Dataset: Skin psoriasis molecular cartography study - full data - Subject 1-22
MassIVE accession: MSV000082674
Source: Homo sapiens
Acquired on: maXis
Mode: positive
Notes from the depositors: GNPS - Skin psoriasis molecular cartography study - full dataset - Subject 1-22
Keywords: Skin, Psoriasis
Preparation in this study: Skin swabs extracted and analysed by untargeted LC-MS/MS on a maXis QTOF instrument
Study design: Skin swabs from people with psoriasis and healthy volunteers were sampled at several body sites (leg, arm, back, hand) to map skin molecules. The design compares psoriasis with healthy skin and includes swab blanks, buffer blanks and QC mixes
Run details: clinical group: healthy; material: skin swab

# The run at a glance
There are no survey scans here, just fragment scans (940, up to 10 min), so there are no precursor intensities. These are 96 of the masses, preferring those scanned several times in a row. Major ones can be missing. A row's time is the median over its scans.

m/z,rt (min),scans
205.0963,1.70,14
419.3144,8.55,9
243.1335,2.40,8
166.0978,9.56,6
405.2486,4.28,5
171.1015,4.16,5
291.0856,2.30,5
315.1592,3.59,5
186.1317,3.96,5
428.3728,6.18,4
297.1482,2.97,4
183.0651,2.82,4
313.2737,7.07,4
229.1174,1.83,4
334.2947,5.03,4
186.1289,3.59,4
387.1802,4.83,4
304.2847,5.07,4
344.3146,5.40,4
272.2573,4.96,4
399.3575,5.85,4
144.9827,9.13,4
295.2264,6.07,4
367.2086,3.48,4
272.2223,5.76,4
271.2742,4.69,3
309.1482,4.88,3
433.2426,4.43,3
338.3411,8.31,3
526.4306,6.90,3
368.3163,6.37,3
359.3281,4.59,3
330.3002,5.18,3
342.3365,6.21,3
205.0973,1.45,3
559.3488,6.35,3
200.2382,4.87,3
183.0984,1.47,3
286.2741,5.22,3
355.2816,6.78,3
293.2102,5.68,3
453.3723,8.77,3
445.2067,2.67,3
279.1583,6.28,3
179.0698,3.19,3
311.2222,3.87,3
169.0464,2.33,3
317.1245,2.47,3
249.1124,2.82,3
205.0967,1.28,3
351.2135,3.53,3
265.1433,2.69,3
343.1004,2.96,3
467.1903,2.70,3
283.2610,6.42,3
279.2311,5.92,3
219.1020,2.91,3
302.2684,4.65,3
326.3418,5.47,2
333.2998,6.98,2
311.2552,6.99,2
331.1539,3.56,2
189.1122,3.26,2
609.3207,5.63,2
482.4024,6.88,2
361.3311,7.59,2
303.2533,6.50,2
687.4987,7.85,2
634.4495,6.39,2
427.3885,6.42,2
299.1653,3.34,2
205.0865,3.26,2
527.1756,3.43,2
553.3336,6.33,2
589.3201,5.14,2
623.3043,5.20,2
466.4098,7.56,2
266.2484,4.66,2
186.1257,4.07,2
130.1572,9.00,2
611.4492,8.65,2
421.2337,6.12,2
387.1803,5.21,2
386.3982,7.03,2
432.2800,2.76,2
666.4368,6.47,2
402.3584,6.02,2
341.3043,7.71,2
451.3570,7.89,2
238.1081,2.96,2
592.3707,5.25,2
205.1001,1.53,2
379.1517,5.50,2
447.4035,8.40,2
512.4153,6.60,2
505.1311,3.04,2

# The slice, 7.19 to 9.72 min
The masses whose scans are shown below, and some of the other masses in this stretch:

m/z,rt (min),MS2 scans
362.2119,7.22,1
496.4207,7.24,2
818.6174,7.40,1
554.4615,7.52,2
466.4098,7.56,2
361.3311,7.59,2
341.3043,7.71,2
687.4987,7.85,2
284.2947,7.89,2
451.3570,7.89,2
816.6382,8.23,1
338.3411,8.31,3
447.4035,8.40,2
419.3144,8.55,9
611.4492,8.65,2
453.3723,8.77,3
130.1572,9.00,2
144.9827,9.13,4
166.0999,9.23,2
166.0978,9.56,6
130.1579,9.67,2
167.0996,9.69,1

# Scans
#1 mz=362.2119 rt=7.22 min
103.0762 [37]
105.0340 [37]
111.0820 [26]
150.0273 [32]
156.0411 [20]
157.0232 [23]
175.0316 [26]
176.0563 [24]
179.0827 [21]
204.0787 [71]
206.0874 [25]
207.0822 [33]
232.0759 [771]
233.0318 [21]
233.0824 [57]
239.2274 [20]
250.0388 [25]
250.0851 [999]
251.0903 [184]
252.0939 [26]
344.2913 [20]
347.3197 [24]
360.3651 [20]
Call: Likely formula C24H27NO2 ([M+H]+, ion C24H28NO2+). Likely class: Benzene and substituted derivatives. This scan alone may not settle the call.
Peaks: 250.0851: C16H12NO2+ loss of C8H16; 232.0759: C16H10NO+ loss of C8H18O
Possible structures for C24H27NO2 [M+H]+ (probability): 0.31 Octocrylene, CCCCC(CC)COC(=O)C(C#N)=C(c1ccccc1)c1ccccc1; 0.03 octan-2-yl 2-cyano-3,3-diphenylprop-2-enoate, CCCCCCC(C)OC(=O)C(C#N)=C(c1ccccc1)c1ccccc1; 0.66 something else

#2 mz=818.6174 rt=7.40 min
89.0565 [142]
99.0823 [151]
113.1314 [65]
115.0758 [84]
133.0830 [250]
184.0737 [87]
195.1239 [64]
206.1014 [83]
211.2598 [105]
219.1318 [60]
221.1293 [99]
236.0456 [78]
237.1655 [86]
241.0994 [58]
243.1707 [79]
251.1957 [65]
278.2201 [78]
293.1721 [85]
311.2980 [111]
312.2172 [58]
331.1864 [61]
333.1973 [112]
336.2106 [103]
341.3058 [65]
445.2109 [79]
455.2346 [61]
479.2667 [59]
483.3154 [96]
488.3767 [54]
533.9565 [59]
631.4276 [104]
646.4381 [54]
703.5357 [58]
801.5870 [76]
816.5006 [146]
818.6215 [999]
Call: Neutral losses: NH3 to 801.5870. By mass alone: 115.0758 C6H11O2+, 113.1314 C8H17+.

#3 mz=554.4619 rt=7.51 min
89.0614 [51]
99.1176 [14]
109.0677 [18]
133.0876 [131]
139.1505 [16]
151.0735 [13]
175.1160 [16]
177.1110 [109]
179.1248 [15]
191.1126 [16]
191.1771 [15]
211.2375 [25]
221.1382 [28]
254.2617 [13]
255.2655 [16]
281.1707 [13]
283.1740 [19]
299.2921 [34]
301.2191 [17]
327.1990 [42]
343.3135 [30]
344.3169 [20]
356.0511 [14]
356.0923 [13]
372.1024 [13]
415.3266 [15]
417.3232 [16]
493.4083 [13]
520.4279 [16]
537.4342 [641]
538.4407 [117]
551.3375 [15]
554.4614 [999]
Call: Composition C29H64NO8+; not identified further. Likely class: Organooxygen compounds.
Peaks: 554.4614: C29H64NO8+ precursor; 537.4342: C29H61O8+ loss of NH3; 327.1990: C14H31O8+; 299.2921: C19H39O2+

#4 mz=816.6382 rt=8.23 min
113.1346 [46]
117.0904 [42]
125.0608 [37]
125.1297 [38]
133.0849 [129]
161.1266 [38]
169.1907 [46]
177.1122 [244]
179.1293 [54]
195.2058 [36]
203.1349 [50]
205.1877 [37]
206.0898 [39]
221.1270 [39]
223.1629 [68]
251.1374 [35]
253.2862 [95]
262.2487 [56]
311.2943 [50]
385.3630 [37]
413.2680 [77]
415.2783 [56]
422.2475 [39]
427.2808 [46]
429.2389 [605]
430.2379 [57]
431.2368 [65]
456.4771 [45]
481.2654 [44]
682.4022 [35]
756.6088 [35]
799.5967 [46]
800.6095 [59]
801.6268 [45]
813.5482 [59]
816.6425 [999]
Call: Ion formula probably C42H90NO13+.

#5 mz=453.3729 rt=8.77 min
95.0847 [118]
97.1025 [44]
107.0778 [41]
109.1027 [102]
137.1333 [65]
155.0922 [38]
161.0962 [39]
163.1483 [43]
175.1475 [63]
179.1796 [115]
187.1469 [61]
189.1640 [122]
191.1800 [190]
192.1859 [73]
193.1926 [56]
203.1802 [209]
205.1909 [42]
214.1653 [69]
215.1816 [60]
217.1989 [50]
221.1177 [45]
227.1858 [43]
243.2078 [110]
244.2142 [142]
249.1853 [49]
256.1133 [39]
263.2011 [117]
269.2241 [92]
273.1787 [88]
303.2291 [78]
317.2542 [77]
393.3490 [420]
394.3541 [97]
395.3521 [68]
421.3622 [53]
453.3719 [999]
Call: Composition C31H49O2+; not identified further.
Peaks: 453.3719: C31H49O2+ precursor; 393.3490: C29H45+ loss of C2H4O2; 269.2241: C20H29+ loss of C11H20O2; 263.2011: C17H27O2+ loss of C14H22; 249.1853: C16H25O2+; 203.1802: C15H23+; 191.1800: C14H23+; 189.1640: C14H21+; 187.1469: C14H19+; 179.1796: C13H23+; 175.1475: C13H19+; 163.1483: C12H19+; 161.0962: C11H13O+; 137.1333: C10H17+; 95.0847: C7H11+
Possible structures (probability): 0.25 COC(=O)C12CCC(C)(C)CC1C1=CCC3C4(C)CC=CC(C)(C)C4CCC3(C)C1(C)CC2 as [M+H]+; 0.08 COC(=O)C12CCC(C)(C)CC1C1=CCC3C4(C)CCC(O)C(C)(C)C4CCC3(C)C1(C)CC2 as [M+H-H2O]+; 0.04 Methyl ursolate, COC(=O)C12CCC(C)C(C)C1C1=CCC3C4(C)CCC(O)C(C)(C)C4CCC3(C)C1(C)CC2 as [M+H-H2O]+; 0.04 COC(=O)C12CCC(C)(C)CC1C1=CCC3C4(C)CCC(C)C(C)=C4CCC3(C)C1(C)CC2 as [M+H]+; 0.59 something else

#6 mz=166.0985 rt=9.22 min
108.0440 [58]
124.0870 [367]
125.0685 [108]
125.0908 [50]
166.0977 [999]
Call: Likely formula C8H11N3O ([M+H]+, ion C8H12N3O+). Likely class: Organonitrogen compounds.
Peaks: 166.0977: C8H12N3O+ precursor; 124.0870: C6H10N3+ loss of C2H2O; 108.0440: C6H6NO+ loss of C2H6N2
Possible structures for C8H11N3O [M+H]+ (probability): 0.05 N-(4,6-dimethylpyrimidin-2-yl)acetamide, CC(=O)Nc1nc(C)cc(C)n1; 0.05 N-(2,5-dimethylpyrimidin-4-yl)acetamide, CC(=O)Nc1nc(C)ncc1C (in silico); 0.90 something else

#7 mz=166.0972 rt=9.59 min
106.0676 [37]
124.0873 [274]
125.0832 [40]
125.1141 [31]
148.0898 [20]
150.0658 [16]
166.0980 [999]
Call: Likely formula C8H11N3O ([M+H]+, ion C8H12N3O+). Likely class: Organonitrogen compounds.
Peaks: 166.0980: C8H12N3O+ precursor; 150.0658: C7H8N3O+ loss of CH4; 124.0873: C6H10N3+ loss of C2H2O
Possible structures for C8H11N3O [M+H]+ (probability): 0.08 N-(2,5-dimethylpyrimidin-4-yl)acetamide, CC(=O)Nc1nc(C)ncc1C (in silico); 0.06 N-(2,6-dimethylpyrimidin-4-yl)acetamide, CC(=O)Nc1cc(C)nc(C)n1 (in silico); 0.06 N-(4,6-dimethylpyrimidin-2-yl)acetamide, CC(=O)Nc1nc(C)cc(C)n1; 0.80 something else

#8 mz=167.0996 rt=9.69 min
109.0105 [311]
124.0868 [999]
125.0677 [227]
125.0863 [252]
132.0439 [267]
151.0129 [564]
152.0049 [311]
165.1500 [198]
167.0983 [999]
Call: Ion formula probably C8H12N3O+. The selected precursor is its M+1 isotope peak.

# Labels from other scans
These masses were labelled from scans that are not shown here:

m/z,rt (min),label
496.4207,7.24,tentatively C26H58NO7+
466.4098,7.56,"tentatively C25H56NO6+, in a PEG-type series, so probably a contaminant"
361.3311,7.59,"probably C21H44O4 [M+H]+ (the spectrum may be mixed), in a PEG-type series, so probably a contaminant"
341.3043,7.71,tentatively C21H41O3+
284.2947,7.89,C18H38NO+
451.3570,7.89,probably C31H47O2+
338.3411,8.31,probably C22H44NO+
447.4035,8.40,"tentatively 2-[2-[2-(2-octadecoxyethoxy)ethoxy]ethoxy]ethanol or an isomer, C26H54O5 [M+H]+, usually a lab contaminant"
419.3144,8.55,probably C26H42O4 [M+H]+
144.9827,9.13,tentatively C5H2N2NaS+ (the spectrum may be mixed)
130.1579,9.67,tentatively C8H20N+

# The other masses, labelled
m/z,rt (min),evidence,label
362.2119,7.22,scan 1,probably C24H27NO2 [M+H]+
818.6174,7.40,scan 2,no label
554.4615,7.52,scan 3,"C29H64NO8+, in a PEG-type series, so probably a contaminant"
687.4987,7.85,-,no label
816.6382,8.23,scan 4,tentatively C42H90NO13+
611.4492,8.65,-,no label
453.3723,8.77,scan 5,C31H49O2+
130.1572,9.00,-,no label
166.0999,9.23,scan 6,probably C8H11N3O [M+H]+
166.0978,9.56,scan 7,probably C8H11N3O [M+H]+
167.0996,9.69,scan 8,perhaps an isotope peak of C8H12N3O+